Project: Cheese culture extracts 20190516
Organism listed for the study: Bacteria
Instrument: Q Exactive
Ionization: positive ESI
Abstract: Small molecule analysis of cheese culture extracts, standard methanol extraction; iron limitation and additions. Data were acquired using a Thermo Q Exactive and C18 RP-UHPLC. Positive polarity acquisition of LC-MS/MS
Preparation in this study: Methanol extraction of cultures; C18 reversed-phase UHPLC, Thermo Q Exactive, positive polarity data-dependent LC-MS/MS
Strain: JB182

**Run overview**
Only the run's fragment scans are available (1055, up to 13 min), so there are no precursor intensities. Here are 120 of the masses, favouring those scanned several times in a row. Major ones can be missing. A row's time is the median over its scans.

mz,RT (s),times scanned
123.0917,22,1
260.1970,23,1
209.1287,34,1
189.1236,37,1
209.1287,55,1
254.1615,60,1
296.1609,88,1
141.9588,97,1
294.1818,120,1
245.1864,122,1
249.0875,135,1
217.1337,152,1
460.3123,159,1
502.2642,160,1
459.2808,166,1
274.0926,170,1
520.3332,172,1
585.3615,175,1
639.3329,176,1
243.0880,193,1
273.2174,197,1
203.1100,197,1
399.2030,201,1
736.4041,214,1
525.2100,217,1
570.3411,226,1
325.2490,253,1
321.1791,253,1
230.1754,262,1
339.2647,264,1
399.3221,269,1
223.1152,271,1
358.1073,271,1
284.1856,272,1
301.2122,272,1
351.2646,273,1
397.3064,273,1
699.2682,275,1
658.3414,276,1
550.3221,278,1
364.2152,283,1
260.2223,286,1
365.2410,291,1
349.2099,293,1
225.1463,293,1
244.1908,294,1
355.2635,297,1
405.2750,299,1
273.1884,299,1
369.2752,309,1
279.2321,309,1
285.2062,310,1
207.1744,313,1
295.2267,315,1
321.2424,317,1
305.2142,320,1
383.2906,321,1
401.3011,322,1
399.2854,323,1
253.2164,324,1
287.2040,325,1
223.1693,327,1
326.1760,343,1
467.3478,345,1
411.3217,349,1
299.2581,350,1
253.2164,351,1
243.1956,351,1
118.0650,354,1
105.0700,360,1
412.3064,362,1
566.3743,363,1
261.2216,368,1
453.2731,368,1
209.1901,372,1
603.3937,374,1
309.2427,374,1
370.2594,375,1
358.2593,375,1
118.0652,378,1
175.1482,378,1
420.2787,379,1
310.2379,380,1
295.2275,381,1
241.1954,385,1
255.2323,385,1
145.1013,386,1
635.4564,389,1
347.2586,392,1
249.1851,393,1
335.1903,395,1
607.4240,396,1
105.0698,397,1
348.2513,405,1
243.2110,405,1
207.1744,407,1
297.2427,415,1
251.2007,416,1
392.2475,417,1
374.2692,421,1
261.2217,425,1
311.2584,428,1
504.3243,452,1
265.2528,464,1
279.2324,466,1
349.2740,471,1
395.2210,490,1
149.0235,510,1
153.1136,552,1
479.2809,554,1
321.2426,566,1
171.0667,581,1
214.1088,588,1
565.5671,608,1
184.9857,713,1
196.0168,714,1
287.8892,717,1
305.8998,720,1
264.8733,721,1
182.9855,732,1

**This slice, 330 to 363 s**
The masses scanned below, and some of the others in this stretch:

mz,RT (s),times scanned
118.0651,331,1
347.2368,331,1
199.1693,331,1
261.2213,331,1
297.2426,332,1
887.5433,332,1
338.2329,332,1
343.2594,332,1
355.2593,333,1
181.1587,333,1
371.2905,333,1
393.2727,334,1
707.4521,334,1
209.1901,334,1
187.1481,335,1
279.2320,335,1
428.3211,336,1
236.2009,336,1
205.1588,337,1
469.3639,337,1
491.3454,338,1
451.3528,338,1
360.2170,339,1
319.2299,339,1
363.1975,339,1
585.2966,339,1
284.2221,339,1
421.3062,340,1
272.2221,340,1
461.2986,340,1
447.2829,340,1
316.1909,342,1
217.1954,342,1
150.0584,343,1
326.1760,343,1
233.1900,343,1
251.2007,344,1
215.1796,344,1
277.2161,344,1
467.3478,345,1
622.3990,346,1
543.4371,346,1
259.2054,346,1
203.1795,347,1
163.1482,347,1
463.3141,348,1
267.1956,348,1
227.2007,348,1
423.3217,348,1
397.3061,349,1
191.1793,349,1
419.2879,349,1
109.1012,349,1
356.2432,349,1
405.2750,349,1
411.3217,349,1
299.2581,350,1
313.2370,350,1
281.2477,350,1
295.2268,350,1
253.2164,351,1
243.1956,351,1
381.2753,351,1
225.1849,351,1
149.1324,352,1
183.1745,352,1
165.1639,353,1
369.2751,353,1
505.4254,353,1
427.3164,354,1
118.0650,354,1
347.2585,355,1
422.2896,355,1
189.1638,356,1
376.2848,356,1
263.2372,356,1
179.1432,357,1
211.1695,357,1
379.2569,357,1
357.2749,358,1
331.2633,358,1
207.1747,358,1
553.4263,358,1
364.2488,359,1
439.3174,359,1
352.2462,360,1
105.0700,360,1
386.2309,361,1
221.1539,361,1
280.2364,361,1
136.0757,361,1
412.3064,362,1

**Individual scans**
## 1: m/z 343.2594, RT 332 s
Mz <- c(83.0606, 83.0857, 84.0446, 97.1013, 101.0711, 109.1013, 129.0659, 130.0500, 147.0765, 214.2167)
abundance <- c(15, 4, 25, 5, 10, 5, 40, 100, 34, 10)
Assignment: Ion C18H35N2O4+, likely [M+H]+ of C18H34N2O4; structure open. (p = 0.98).
Peaks: 214.2167 = C13H28NO+; 147.0765 = C5H11N2O3+; 130.0500 = C5H8NO3+; 129.0659 = C5H9N2O2+; 109.1013 = C8H13+; 101.0711 = C4H9N2O+; 97.1013 = C7H13+; 84.0446 = C4H6NO+; 83.0606 = C4H7N2+

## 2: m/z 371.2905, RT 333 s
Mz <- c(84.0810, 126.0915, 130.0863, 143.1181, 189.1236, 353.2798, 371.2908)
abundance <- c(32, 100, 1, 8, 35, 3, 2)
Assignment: Ion C20H39N2O4+, likely [M+H]+ of C20H38N2O4; structure open. (p = 0.99).
Peaks: 371.2908 = C20H39N2O4+ (precursor); 189.1236 = C8H17N2O3+; 143.1181 = C7H15N2O+; 126.0915 = C7H12NO+; 84.0810 = C5H10N+
Chance of each structure for C20H38N2O4 [M+H]+: 2-acetamido-6-(dodecanoylamino)hexanoic acid, CCCCCCCCCCCC(=O)NCCCCC(NC(C)=O)C(=O)O (35%); CCCCCCCCCCCC(=O)NC(CCCCNC(C)=O)C(=O)O (in silico) (15%); not listed (50%)

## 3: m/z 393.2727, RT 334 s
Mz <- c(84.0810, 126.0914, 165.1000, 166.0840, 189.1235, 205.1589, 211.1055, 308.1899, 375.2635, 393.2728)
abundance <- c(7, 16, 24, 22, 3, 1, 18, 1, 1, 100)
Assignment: Appears at about the same time as scan 2, and together they fit one molecule, C20H38N2O4, as [M+H]+ there and [M+Na]+ here. The ion is then C20H38N2NaO4+.
Peaks: 393.2728 = C20H38N2NaO4+ (precursor); 375.2635 = C20H36N2NaO3+ loss of H2O; 211.1055 = C8H16N2NaO3+; 205.1589 = C14H21O+; 189.1235 = C8H17N2O3+; 166.0840 = C7H13NNaO2+; 165.1000 = C7H14N2NaO+; 126.0914 = C7H12NO+; 84.0810 = C5H10N+
Chance of each structure for C20H38N2O4 [M+Na]+: CCCCCCCCCCCC(=O)NC(CCCCNC(C)=O)C(=O)O (in silico) (21%); not listed (79%)

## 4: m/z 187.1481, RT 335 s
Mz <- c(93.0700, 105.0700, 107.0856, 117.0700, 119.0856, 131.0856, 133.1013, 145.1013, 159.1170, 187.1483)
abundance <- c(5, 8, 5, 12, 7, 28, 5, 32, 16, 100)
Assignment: Ion formula C14H19+; adduct and structure open. (p = 0.99).
Peaks: 187.1483 = C14H19+ (precursor); 159.1170 = C12H15+ loss of C2H4; 145.1013 = C11H13+ loss of C3H6; 133.1013 = C10H13+ loss of C4H6; 131.0856 = C10H11+ loss of C4H8; 119.0856 = C9H11+ loss of C5H8; 117.0700 = C9H9+ loss of C5H10; 107.0856 = C8H11+ loss of C6H8; 105.0700 = C8H9+ loss of C6H10; 93.0700 = C7H9+ loss of C7H10

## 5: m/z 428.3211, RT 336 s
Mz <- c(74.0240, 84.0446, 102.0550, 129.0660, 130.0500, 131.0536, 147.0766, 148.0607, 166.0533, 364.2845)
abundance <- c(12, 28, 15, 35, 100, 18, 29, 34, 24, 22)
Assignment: By mass alone: 148.0607 C5H10NO4+, 147.0766 C5H11N2O3+, 130.0500 C5H8NO3+, 129.0660 C5H9N2O2+, 102.0550 C4H8NO2+, 84.0446 C4H6NO+, 74.0240 C2H4NO2+. Possible markers: 84.0446 (glutamate or glutamine fragment).

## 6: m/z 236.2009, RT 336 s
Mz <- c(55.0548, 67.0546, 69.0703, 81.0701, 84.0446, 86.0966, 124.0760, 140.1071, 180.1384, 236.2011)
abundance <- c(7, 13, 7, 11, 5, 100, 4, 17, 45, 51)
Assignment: Ion formula probably C15H26NO+. (p = 0.87).
Peaks: 236.2011 = C15H26NO+ (precursor); 180.1384 = C11H18NO+ loss of C4H8; 140.1071 = C8H14NO+ loss of C7H12; 124.0760 = C7H10NO+; 86.0966 = C5H12N+; 84.0446 = C4H6NO+; 81.0701 = C6H9+; 69.0703 = C5H9+; 67.0546 = C5H7+; 55.0548 = C4H7+

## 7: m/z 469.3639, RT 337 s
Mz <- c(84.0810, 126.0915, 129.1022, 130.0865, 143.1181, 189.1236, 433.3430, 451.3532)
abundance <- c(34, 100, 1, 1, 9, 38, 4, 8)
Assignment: Ion formula probably C26H49N2O5+. (p = 0.85).
Peaks: 451.3532 = C26H47N2O4+ loss of H2O; 433.3430 = C26H45N2O3+ loss of 2 H2O; 189.1236 = C8H17N2O3+; 143.1181 = C7H15N2O+; 126.0915 = C7H12NO+; 84.0810 = C5H10N+

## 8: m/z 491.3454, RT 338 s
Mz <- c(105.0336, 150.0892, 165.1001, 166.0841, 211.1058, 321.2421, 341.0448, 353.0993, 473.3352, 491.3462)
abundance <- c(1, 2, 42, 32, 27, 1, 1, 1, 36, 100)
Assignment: Ion C26H48N2NaO5+, likely [M+Na]+ of C26H48N2O5; structure open. (p = 0.93). Likely class: Carboxylic acids and derivatives.
Peaks: 491.3462 = C26H48N2NaO5+ (precursor); 473.3352 = C26H46N2NaO4+ loss of H2O; 211.1058 = C8H16N2NaO3+; 166.0841 = C7H13NNaO2+; 165.1001 = C7H14N2NaO+

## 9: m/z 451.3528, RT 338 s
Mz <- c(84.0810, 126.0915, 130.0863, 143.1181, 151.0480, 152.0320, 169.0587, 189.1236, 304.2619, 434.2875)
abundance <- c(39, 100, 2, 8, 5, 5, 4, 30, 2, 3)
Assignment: Ion formula C26H47N2O4+; adduct and structure open. (p = 0.97).
Peaks: 189.1236 = C8H17N2O3+; 143.1181 = C7H15N2O+; 126.0915 = C7H12NO+; 84.0810 = C5H10N+

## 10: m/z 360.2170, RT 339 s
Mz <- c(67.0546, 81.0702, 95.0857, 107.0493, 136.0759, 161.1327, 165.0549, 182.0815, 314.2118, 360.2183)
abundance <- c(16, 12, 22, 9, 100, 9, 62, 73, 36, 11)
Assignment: C21H29NO4, seen as [M+H]+: FA 12:2 amide of tyrosine. The chain is known only by its carbons and double bonds.
Peaks: 360.2183 = C21H30NO4+ (precursor); 314.2118 = C20H28NO2+ loss of CH2O2; 182.0815 = C9H12NO3+; 165.0549 = C9H9O3+; 161.1327 = C12H17+; 136.0759 = C8H10NO+; 107.0493 = C7H7O+; 95.0857 = C7H11+; 81.0702 = C6H9+; 67.0546 = C5H7+

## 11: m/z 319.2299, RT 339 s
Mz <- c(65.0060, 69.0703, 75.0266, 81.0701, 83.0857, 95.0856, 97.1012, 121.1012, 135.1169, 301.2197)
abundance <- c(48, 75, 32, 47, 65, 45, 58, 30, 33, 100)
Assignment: Ion formula probably C20H31O3+. (p = 0.72).
Peaks: 135.1169 = C10H15+; 121.1012 = C9H13+; 97.1012 = C7H13+; 95.0856 = C7H11+; 83.0857 = C6H11+; 81.0701 = C6H9+; 69.0703 = C5H9+

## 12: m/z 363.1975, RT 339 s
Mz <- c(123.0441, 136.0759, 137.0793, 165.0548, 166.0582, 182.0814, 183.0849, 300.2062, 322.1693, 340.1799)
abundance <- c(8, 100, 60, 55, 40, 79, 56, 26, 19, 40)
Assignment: By mass alone: 136.0759 C8H10NO+, 123.0441 C7H7O2+. Possible markers: 136.0759 (tyrosine immonium).

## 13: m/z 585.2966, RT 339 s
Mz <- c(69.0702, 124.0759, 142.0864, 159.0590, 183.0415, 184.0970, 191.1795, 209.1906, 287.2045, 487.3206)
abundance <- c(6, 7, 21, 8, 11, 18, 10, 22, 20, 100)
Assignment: Ion C25H50N2O9PS+, likely [M+H]+ of C25H49N2O9PS; structure open. (p = 0.91).
Peaks: 487.3206 = C25H47N2O5S+ loss of H3PO4; 287.2045 = C16H31O2S+; 209.1906 = C14H25O+; 191.1795 = C14H23+; 184.0970 = C9H14NO3+; 183.0415 = C5H12O5P+; 159.0590 = C6H11N2OS+; 142.0864 = C7H12NO2+; 124.0759 = C7H10NO+; 69.0702 = C5H9+
Chance of each structure for C25H49N2O9PS [M+H]+: CCCCCCCCCCCC(O)CC(=O)SCCNC(=O)CCNC(=O)C(O)C(C)(C)COP(=O)(O)O (15%); CC(C)(COP(=O)(O)O)C(O)C(=O)NCCC(=O)NCCSC(=O)CCCCCCCCCCCCCO (in silico) (11%); not listed (74%)

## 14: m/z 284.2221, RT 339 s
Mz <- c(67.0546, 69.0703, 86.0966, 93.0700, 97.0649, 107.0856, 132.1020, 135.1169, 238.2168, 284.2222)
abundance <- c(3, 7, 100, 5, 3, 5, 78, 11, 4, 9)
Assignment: Ion C16H30NO3+, likely [M+H]+ of C16H29NO3; structure open. (p = 0.73).
Peaks: 284.2222 = C16H30NO3+ (precursor); 238.2168 = C15H28NO+ loss of CH2O2; 135.1169 = C10H15+; 132.1020 = C6H14NO2+; 107.0856 = C8H11+; 93.0700 = C7H9+; 86.0966 = C5H12N+; 69.0703 = C5H9+

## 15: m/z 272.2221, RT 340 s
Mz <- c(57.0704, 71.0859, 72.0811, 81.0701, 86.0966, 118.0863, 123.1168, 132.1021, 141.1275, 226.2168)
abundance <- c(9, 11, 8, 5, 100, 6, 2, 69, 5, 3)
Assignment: Ion C15H30NO3+, likely [M+H]+ of C15H29NO3; structure open. (p = 0.99).
Peaks: 141.1275 = C9H17O+; 132.1021 = C6H14NO2+; 118.0863 = C5H12NO2+; 86.0966 = C5H12N+; 81.0701 = C6H9+; 72.0811 = C4H10N+; 71.0859 = C5H11+; 57.0704 = C4H9+
Chance of each structure for C15H29NO3 [M+H]+: Leu-C9:0, CCCCCCCCC(=O)NC(CC(C)C)C(=O)O (in silico) (12%); 4-methyl-2-(7-methyloctanoylamino)pentanoic acid, CC(C)CCCCCC(=O)NC(CC(C)C)C(=O)O (4%); not listed (84%)

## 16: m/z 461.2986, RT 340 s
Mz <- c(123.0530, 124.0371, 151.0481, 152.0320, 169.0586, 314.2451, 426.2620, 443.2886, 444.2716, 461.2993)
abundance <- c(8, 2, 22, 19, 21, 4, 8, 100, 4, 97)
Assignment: Ion C24H42N2NaO5+, likely [M+Na]+ of C24H42N2O5; structure open. (p = 0.97).
Peaks: 461.2993 = C24H42N2NaO5+ (precursor); 444.2716 = C24H39NNaO5+ loss of NH3; 443.2886 = C24H40N2NaO4+ loss of H2O; 314.2451 = C19H33NNaO+; 169.0586 = C5H10N2NaO3+; 152.0320 = C5H7NNaO3+; 151.0481 = C5H8N2NaO2+; 123.0530 = C4H8N2NaO+

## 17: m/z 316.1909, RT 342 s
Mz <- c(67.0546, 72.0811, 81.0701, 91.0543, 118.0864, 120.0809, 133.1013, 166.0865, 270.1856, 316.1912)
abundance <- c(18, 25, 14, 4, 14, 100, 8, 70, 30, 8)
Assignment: Lipid FA 10:2 amide of phenylalanine (C19H25NO3, [M+H]+), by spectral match.
Peaks: 316.1912 = C19H26NO3+ (precursor); 270.1856 = C18H24NO+ loss of CH2O2; 166.0865 = C9H12NO2+; 133.1013 = C10H13+; 120.0809 = C8H10N+; 118.0864 = C5H12NO2+; 91.0543 = C7H7+; 81.0701 = C6H9+; 72.0811 = C4H10N+; 67.0546 = C5H7+

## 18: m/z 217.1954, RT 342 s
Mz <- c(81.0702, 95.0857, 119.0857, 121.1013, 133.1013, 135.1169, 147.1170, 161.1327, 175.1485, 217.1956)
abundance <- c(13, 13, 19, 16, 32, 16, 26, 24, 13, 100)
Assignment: Ion formula C16H25+; adduct and structure open. (p = 1.00).
Peaks: 217.1956 = C16H25+ (precursor); 175.1485 = C13H19+ loss of C3H6; 161.1327 = C12H17+ loss of C4H8; 147.1170 = C11H15+ loss of C5H10; 135.1169 = C10H15+ loss of C6H10; 133.1013 = C10H13+ loss of C6H12; 121.1013 = C9H13+ loss of C7H12; 119.0857 = C9H11+ loss of C7H14; 95.0857 = C7H11+; 81.0702 = C6H9+

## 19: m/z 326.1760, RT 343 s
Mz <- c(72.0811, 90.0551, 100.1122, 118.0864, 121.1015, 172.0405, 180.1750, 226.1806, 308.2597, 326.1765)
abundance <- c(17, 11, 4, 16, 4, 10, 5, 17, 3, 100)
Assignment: [M+Na]+ of C15H29NO3S; best candidate, uncertain: 2-(decanoylamino)-4-methylsulfanylbutanoic acid, CCCCCCCCCC(=O)NC(CCSC)C(=O)O. Another ion of the same compound would help confirm this. (p = 0.66).
Peaks: 326.1765 = C15H29NNaO3S+ (precursor); 226.1806 = C13H24NO2+ loss of C2H5NaOS; 180.1750 = C12H22N+; 172.0405 = C5H11NNaO2S+; 121.1015 = C9H13+; 118.0864 = C5H12NO2+; 100.1122 = C6H14N+; 90.0551 = C3H8NO2+; 72.0811 = C4H10N+

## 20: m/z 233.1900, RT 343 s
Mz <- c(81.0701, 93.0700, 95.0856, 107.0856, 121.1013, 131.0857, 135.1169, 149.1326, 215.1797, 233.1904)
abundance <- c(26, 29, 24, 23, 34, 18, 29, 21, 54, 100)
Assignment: Ion formula C16H25O+; adduct and structure open. (p = 1.00).
Peaks: 233.1904 = C16H25O+ (precursor); 215.1797 = C16H23+ loss of H2O; 149.1326 = C11H17+ loss of C5H8O; 135.1169 = C10H15+ loss of C6H10O; 131.0857 = C10H11+; 121.1013 = C9H13+; 107.0856 = C8H11+; 95.0856 = C7H11+; 93.0700 = C7H9+; 81.0701 = C6H9+

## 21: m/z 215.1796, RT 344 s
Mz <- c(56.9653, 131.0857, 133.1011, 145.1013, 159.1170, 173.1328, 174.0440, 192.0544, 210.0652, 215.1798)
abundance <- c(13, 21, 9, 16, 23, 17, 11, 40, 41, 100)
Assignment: Ion formula probably C16H23+. (p = 0.84).
Peaks: 215.1798 = C16H23+ (precursor); 173.1328 = C13H17+ loss of C3H6; 159.1170 = C12H15+ loss of C4H8; 145.1013 = C11H13+ loss of C5H10; 133.1011 = C10H13+ loss of C6H10; 131.0857 = C10H11+ loss of C6H12

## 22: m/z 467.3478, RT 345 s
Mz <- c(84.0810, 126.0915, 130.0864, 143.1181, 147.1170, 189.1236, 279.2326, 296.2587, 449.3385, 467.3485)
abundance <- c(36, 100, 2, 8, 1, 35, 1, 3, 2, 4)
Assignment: Ion formula probably C26H47N2O5+. (p = 0.89).
Peaks: 467.3485 = C26H47N2O5+ (precursor); 189.1236 = C8H17N2O3+; 143.1181 = C7H15N2O+; 126.0915 = C7H12NO+; 84.0810 = C5H10N+

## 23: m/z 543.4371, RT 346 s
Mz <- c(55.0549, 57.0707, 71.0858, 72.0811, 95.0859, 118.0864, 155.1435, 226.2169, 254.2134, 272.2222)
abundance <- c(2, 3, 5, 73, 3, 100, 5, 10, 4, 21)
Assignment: Ion formula C30H59N2O6+; adduct and structure open. (p = 1.00). Likely class: Carboxylic acids and derivatives.
Peaks: 272.2222 = C15H30NO3+; 226.2169 = C14H28NO+; 155.1435 = C10H19O+; 118.0864 = C5H12NO2+; 72.0811 = C4H10N+; 71.0858 = C5H11+
Chance of each structure for C15H29NO3 [2M+H]+: 2-(decanoylamino)pentanoic acid, CCCCCCCCCC(=O)NC(CCC)C(=O)O (28%); Val-C10:0, CCCCCCCCCC(=O)NC(C(=O)O)C(C)C (in silico) (5%); not listed (67%)

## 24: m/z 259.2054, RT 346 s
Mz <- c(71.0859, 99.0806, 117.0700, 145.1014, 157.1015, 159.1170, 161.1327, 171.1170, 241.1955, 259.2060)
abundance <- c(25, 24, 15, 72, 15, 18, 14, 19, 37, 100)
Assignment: Ion formula C18H27O+; adduct and structure open. (p = 1.00).
Peaks: 259.2060 = C18H27O+ (precursor); 241.1955 = C18H25+ loss of H2O; 171.1170 = C13H15+ loss of C5H12O; 161.1327 = C12H17+ loss of C6H10O; 159.1170 = C12H15+; 157.1015 = C12H13+; 145.1014 = C11H13+; 117.0700 = C9H9+; 99.0806 = C6H11O+; 71.0859 = C5H11+

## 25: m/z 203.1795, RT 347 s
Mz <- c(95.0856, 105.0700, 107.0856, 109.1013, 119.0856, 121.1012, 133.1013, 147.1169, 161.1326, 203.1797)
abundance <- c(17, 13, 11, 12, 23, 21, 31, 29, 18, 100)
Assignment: Ion formula C15H23+; adduct and structure open. (p = 1.00).
Peaks: 203.1797 = C15H23+ (precursor); 161.1326 = C12H17+ loss of C3H6; 147.1169 = C11H15+ loss of C4H8; 133.1013 = C10H13+ loss of C5H10; 121.1012 = C9H13+ loss of C6H10; 119.0856 = C9H11+ loss of C6H12; 109.1013 = C8H13+ loss of C7H10; 107.0856 = C8H11+ loss of C7H12; 105.0700 = C8H9+ loss of C7H14; 95.0856 = C7H11+

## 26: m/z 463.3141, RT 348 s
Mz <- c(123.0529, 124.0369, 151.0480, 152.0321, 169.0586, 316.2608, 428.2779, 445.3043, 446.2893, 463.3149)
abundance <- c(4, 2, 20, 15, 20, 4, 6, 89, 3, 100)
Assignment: Ion C24H44N2NaO5+, likely [M+Na]+ of C24H44N2O5; structure open. (p = 0.92).
Peaks: 463.3149 = C24H44N2NaO5+ (precursor); 445.3043 = C24H42N2NaO4+ loss of H2O; 316.2608 = C19H35NNaO+; 169.0586 = C5H10N2NaO3+; 152.0321 = C5H7NNaO3+; 151.0480 = C5H8N2NaO2+; 123.0529 = C4H8N2NaO+
Chance of each structure for C24H44N2O5 [M+Na]+: CCCCCCCCCC(=O)CCCCCCCCC(=O)NC(CCC(N)=O)C(=O)O (in silico) (6%); C=C(CCCCCCCCCCCCCCCCC(=O)O)NC(CCC(N)=O)C(=O)O (5%); not listed (89%)

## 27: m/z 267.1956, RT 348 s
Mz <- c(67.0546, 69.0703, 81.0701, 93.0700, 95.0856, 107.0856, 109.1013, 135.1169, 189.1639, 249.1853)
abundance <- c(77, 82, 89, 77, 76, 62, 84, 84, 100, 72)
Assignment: Ion formula C16H27O3+; adduct and structure open. (p = 1.00).
Peaks: 249.1853 = C16H25O2+ loss of H2O; 189.1639 = C14H21+ loss of C2H6O3; 135.1169 = C10H15+; 109.1013 = C8H13+; 107.0856 = C8H11+; 95.0856 = C7H11+; 93.0700 = C7H9+; 81.0701 = C6H9+; 69.0703 = C5H9+; 67.0546 = C5H7+

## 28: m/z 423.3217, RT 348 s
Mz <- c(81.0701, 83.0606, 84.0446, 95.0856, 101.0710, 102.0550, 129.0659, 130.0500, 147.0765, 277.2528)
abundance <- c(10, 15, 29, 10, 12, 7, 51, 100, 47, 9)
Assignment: Ion C24H43N2O4+, likely [M+H]+ of C24H42N2O4; structure open. (p = 0.91).
Peaks: 277.2528 = C19H33O+; 147.0765 = C5H11N2O3+; 130.0500 = C5H8NO3+; 129.0659 = C5H9N2O2+; 102.0550 = C4H8NO2+; 101.0710 = C4H9N2O+; 95.0856 = C7H11+; 84.0446 = C4H6NO+; 83.0606 = C4H7N2+; 81.0701 = C6H9+

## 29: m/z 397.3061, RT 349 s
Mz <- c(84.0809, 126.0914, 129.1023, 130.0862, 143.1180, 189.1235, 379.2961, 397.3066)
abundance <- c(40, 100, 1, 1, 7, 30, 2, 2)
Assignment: Ion C22H41N2O4+, likely [M+H]+ of C22H40N2O4; structure open. (p = 0.89). Likely class: Carboxylic acids and derivatives.
Peaks: 397.3066 = C22H41N2O4+ (precursor); 189.1235 = C8H17N2O3+; 143.1180 = C7H15N2O+; 126.0914 = C7H12NO+; 84.0809 = C5H10N+

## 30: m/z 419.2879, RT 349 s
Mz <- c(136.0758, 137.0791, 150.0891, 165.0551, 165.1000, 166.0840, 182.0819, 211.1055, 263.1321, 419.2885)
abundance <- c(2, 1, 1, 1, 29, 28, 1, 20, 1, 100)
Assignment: Appears at about the same time as scan 29, and the two masses fit one molecule, C22H40N2O4, as [M+H]+ there and [M+Na]+ here. That would make the ion C22H40N2NaO4+.
Peaks: 419.2885 = C22H40N2NaO4+ (precursor); 211.1055 = C8H16N2NaO3+; 182.0819 = C9H12NO3+; 166.0840 = C7H13NNaO2+; 165.1000 = C7H14N2NaO+; 150.0891 = C7H13NNaO+; 136.0758 = C8H10NO+

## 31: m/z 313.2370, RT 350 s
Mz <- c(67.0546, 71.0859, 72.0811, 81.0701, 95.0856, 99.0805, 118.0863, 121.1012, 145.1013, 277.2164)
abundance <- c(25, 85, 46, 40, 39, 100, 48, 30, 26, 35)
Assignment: Ion formula C18H33O4+; adduct and structure open. (p = 1.00).
Peaks: 277.2164 = C18H29O2+ loss of 2 H2O; 145.1013 = C11H13+; 121.1012 = C9H13+; 99.0805 = C6H11O+; 95.0856 = C7H11+; 81.0701 = C6H9+; 71.0859 = C5H11+; 67.0546 = C5H7+
Chance of each structure: 9-hydroxy-9-(4-hydroxy-5-pentyloxolan-2-yl)nonanoic acid, CCCCCC1OC(C(O)CCCCCCCC(=O)O)CC1O as [M+H-H2O]+ (7%); CCCCCC1OC1CC1OC1CCCCCCCC(=O)O as [M+H]+ (5%); not listed (88%)

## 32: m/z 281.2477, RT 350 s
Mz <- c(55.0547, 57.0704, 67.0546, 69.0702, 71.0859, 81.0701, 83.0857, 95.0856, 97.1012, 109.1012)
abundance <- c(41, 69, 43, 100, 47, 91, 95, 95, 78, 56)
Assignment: Ion formula C18H33O2+; adduct and structure open. (p = 1.00).
Peaks: 109.1012 = C8H13+; 97.1012 = C7H13+; 95.0856 = C7H11+; 83.0857 = C6H11+; 81.0701 = C6H9+; 71.0859 = C5H11+; 69.0702 = C5H9+; 67.0546 = C5H7+; 57.0704 = C4H9+; 55.0547 = C4H7+

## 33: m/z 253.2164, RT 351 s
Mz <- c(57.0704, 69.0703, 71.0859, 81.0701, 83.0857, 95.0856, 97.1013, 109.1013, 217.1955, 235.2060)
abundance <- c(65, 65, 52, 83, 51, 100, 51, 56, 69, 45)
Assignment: Ion formula C16H29O2+; adduct and structure open. (p = 1.00).
Peaks: 235.2060 = C16H27O+ loss of H2O; 217.1955 = C16H25+ loss of 2 H2O; 109.1013 = C8H13+; 97.1013 = C7H13+; 95.0856 = C7H11+; 83.0857 = C6H11+; 81.0701 = C6H9+; 71.0859 = C5H11+; 69.0703 = C5H9+; 57.0704 = C4H9+

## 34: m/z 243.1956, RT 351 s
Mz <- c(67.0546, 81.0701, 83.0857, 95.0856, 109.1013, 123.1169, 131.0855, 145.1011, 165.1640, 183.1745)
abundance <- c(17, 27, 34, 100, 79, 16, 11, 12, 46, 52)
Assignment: Ion formula C14H27O3+; adduct and structure open. (p = 1.00).
Peaks: 183.1745 = C12H23O+ loss of C2H4O2; 165.1640 = C12H21+ loss of C2H6O3; 145.1011 = C11H13+; 131.0855 = C10H11+; 123.1169 = C9H15+; 109.1013 = C8H13+; 95.0856 = C7H11+; 83.0857 = C6H11+; 81.0701 = C6H9+; 67.0546 = C5H7+
Chance of each structure for C14H26O3 [M+H]+: [(Z)-12-hydroxydodec-9-enyl] acetate, CC(=O)OCCCCCCCCC=CCCO (15%); not listed (85%)

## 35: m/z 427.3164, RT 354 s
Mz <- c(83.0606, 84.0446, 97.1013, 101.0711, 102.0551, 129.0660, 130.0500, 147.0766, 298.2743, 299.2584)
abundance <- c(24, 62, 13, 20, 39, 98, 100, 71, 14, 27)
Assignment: Ion C23H43N2O5+, likely [M+H]+ of C23H42N2O5; structure open. A better scan would help confirm this. (p = 0.87).
Peaks: 299.2584 = C18H35O3+; 298.2743 = C18H36NO2+; 147.0766 = C5H11N2O3+; 130.0500 = C5H8NO3+; 129.0660 = C5H9N2O2+; 102.0551 = C4H8NO2+; 101.0711 = C4H9N2O+; 97.1013 = C7H13+; 84.0446 = C4H6NO+; 83.0606 = C4H7N2+

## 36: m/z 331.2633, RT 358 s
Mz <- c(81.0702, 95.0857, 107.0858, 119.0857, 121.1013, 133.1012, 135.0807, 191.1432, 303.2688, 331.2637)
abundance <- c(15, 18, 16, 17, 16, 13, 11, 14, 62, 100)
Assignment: Losses from the precursor: CO to 303.2688. By mass alone: 135.0807 C9H11O+, 133.1012 C10H13+, 121.1013 C9H13+, 119.0857 C9H11+, 107.0858 C8H11+, 95.0857 C7H11+, 81.0702 C6H9+.

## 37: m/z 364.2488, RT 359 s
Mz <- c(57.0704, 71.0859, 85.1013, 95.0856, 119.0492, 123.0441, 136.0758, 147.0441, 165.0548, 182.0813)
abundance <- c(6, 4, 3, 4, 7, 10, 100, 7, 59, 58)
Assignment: [M+H]+ of N-Dodecanoyl-L-Tyrosine (C21H33NO4); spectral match. CCCCCCCCCCCC(=O)NC(Cc1ccc(O)cc1)C(=O)O Chain isomers are possible.
Peaks: 182.0813 = C9H12NO3+; 165.0548 = C9H9O3+; 147.0441 = C9H7O2+; 136.0758 = C8H10NO+; 123.0441 = C7H7O2+; 119.0492 = C8H7O+; 95.0856 = C7H11+; 85.1013 = C6H13+; 71.0859 = C5H11+; 57.0704 = C4H9+

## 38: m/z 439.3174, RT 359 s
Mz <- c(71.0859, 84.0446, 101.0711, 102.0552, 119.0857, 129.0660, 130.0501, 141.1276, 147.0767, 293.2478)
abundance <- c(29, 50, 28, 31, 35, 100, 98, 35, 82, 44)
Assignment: Ion C24H43N2O5+, likely [M+H]+ of C24H42N2O5; structure open. (p = 0.84).
Peaks: 293.2478 = C19H33O2+; 147.0767 = C5H11N2O3+; 141.1276 = C9H17O+; 130.0501 = C5H8NO3+; 129.0660 = C5H9N2O2+; 119.0857 = C9H11+; 102.0552 = C4H8NO2+; 101.0711 = C4H9N2O+; 84.0446 = C4H6NO+; 71.0859 = C5H11+

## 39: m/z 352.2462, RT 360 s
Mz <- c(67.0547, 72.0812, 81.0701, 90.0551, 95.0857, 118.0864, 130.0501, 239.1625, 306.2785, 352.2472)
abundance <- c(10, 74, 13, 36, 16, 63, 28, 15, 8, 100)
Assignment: By mass alone: 130.0501 C5H8NO3+, 118.0864 C5H12NO2+, 95.0857 C7H11+, 90.0551 C3H8NO2+, 81.0701 C6H9+, 72.0812 C4H10N+, 67.0547 C5H7+.

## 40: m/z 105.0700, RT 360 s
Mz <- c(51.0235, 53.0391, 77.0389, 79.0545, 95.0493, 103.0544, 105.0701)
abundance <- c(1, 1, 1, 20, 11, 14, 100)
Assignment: Ion formula C8H9+; adduct and structure open.

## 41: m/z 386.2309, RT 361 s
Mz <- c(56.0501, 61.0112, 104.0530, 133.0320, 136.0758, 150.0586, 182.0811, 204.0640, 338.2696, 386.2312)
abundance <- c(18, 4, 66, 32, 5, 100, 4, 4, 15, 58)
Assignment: Comes out with scan 37, and together they fit one molecule, C21H33NO4, as [M+H]+ there and [M+Na]+ here. The ion is then C21H33NNaO4+.

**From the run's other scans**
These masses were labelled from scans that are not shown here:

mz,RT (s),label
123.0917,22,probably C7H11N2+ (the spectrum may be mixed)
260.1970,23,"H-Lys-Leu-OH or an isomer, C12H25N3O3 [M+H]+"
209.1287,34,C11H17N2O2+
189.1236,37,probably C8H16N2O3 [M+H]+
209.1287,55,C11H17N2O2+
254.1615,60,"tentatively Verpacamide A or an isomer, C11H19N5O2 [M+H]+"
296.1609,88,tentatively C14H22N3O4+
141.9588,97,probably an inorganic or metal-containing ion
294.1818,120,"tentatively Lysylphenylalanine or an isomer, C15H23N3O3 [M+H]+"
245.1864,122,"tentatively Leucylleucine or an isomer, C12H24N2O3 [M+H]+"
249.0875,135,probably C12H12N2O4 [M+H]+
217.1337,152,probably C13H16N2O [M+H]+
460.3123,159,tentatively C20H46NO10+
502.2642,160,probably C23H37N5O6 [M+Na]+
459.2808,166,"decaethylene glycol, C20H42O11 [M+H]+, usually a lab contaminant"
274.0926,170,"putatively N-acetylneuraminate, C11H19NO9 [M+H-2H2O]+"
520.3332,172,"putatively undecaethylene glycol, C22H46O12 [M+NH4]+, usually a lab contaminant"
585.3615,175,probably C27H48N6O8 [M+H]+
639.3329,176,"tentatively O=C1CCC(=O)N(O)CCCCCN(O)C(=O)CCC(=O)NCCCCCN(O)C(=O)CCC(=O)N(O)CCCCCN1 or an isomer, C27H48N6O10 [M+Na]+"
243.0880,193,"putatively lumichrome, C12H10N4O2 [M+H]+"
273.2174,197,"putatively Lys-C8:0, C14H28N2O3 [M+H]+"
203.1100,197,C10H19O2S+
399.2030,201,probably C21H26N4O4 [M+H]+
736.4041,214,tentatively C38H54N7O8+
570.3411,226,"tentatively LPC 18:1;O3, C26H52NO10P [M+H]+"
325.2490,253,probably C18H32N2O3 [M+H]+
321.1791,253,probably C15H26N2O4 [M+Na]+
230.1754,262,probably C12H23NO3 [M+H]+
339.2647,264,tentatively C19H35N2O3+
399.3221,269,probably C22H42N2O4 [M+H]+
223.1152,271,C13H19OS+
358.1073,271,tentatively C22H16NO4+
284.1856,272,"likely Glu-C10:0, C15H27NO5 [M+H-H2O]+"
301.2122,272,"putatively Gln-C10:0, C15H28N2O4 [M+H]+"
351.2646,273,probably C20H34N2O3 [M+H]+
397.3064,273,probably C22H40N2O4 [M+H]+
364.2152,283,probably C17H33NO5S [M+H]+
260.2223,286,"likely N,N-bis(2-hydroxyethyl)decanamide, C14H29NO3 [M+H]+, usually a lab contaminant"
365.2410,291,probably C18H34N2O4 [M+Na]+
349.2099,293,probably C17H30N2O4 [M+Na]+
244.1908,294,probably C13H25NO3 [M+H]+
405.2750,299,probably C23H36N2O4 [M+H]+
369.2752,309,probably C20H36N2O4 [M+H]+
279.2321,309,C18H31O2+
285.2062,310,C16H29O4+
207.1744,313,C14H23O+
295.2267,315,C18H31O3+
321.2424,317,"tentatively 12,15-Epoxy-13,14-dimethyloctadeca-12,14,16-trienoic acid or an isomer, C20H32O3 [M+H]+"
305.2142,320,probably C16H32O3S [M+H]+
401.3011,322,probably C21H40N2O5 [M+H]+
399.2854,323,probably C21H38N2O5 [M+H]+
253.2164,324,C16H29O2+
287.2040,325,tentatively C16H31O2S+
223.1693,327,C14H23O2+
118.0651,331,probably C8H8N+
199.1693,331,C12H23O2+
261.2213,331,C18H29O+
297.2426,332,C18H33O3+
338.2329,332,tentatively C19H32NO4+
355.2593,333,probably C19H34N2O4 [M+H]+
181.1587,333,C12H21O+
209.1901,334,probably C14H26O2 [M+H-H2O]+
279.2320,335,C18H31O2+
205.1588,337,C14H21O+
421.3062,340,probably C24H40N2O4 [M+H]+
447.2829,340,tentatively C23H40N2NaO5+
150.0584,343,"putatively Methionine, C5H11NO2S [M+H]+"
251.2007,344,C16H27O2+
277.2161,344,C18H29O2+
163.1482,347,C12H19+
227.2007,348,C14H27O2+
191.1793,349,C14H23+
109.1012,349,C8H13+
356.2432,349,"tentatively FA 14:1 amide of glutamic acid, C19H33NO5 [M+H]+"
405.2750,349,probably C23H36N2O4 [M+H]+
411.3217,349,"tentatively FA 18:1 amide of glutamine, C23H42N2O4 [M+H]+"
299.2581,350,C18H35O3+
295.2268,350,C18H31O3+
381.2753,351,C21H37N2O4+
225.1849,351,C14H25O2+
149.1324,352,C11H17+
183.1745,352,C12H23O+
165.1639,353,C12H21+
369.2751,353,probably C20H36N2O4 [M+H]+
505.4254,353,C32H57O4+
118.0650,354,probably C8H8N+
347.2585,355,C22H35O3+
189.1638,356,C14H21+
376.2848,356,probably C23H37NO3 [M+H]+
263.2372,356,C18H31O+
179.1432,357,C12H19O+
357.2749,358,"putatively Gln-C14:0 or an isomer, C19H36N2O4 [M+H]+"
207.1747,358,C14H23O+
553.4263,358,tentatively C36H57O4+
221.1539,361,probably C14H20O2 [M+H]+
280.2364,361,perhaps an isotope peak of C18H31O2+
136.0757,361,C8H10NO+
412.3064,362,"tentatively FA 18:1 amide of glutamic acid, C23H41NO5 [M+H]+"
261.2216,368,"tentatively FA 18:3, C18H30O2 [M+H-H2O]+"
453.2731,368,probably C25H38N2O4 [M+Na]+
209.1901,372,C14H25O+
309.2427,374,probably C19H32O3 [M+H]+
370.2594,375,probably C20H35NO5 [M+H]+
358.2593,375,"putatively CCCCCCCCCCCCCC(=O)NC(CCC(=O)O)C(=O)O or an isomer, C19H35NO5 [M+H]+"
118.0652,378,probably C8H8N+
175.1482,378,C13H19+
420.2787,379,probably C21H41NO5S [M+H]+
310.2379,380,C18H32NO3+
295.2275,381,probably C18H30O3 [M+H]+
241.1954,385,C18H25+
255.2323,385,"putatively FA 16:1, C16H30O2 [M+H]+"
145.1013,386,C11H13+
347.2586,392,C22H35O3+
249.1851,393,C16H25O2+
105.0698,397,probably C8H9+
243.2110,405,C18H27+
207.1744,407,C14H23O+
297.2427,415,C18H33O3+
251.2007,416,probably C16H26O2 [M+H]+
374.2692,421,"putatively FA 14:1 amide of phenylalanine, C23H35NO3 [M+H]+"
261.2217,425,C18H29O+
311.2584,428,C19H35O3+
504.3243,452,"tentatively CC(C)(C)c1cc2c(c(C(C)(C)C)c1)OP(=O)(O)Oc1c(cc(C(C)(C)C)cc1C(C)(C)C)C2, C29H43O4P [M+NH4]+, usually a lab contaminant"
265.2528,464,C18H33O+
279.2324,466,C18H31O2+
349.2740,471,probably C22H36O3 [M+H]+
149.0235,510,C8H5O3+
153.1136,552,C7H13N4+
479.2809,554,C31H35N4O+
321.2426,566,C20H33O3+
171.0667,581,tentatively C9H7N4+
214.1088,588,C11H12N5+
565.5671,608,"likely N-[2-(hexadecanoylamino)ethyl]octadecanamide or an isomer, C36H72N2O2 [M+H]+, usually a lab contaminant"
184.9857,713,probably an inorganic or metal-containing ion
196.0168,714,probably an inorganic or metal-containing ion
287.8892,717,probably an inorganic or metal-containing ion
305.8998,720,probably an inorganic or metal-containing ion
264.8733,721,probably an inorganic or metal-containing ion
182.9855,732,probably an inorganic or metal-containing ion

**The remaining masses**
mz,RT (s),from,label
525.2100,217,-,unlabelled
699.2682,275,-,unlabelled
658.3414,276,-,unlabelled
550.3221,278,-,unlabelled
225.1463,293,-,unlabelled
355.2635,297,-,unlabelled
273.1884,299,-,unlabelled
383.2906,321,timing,probably [M+H-H2O]+ of the molecule that gives 401.3011 (C21H40N2O5)
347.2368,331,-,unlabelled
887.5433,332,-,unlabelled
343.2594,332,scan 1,probably C18H34N2O4 [M+H]+
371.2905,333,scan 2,probably C20H38N2O4 [M+H]+
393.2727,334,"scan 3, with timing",probably [M+Na]+ of the molecule that gives 371.2905 (C20H38N2O4)
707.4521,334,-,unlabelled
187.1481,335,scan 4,C14H19+
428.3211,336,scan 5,unlabelled
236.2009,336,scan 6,tentatively C15H26NO+
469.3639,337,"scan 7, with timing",probably [M+H]+ of the molecule that gives 491.3454 (C26H48N2O5)
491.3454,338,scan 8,probably C26H48N2O5 [M+Na]+
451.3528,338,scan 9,C26H47N2O4+
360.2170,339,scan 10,"putatively FA 12:2 amide of tyrosine, C21H29NO4 [M+H]+"
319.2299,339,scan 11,tentatively C20H31O3+
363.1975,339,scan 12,unlabelled
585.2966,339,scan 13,probably C25H49N2O9PS [M+H]+
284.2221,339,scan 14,probably C16H29NO3 [M+H]+
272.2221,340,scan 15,probably C15H29NO3 [M+H]+
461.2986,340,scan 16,probably C24H42N2O5 [M+Na]+
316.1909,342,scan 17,"putatively FA 10:2 amide of phenylalanine, C19H25NO3 [M+H]+"
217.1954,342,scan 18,C16H25+
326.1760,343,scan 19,"tentatively 2-(decanoylamino)-4-methylsulfanylbutanoic acid, C15H29NO3S [M+Na]+"
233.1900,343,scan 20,C16H25O+
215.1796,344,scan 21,tentatively C16H23+
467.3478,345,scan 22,tentatively C26H47N2O5+
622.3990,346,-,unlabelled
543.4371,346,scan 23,C30H59N2O6+
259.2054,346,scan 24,C18H27O+
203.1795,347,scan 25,C15H23+
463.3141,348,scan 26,probably C24H44N2O5 [M+Na]+
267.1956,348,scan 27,C16H27O3+
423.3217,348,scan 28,probably C24H42N2O4 [M+H]+
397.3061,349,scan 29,probably C22H40N2O4 [M+H]+
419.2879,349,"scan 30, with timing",probably [M+Na]+ of the molecule that gives 397.3061 (C22H40N2O4)
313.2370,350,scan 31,C18H33O4+
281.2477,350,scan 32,C18H33O2+
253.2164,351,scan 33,C16H29O2+
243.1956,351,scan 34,C14H27O3+
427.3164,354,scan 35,probably C23H42N2O5 [M+H]+
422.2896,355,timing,probably [M+H-NH3]+ of the molecule that gives 439.3174 (C24H42N2O5)
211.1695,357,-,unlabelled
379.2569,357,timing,probably [M+Na]+ of the molecule that gives 357.2749 (putatively Gln-C14:0 or an isomer)
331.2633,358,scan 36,unlabelled
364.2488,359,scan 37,"putatively N-Dodecanoyl-L-Tyrosine or an isomer, C21H33NO4 [M+H]+"
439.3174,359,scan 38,probably C24H42N2O5 [M+H]+
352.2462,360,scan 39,unlabelled
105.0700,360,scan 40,probably C8H9+
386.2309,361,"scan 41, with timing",probably [M+Na]+ of the molecule that gives 364.2488 (putatively N-Dodecanoyl-L-Tyrosine or an isomer)
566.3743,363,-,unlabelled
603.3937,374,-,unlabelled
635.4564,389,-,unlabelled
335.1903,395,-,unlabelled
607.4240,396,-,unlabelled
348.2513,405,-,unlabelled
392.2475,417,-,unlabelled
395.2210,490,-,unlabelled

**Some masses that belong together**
- At 322 s, 2 masses probably come from one molecule, C21H40N2O5: 401.3011 [M+H]+ and 383.2906 [M+H-H2O]+.
- At 333 s, 2 masses probably come from one molecule, C20H38N2O4: 371.2905 [M+H]+ and 393.2727 [M+Na]+.
- At 338 s, 2 masses probably come from one molecule, C26H48N2O5: 491.3454 [M+Na]+ and 469.3639 [M+H]+.
- At 349 s, 2 masses probably come from one molecule, C22H40N2O4: 397.3061 [M+H]+ and 419.2879 [M+Na]+.
- At 358 s, 2 masses probably come from one molecule, putatively Gln-C14:0 or an isomer (C19H36N2O4): 357.2749 [M+H]+ and 379.2569 [M+Na]+.
- At 359 s, 2 masses probably come from one molecule, putatively N-Dodecanoyl-L-Tyrosine or an isomer (C21H33NO4): 364.2488 [M+H]+ and 386.2309 [M+Na]+.
- At 359 s, 2 masses probably come from one molecule, C24H42N2O5: 439.3174 [M+H]+ and 422.2896 [M+H-NH3]+.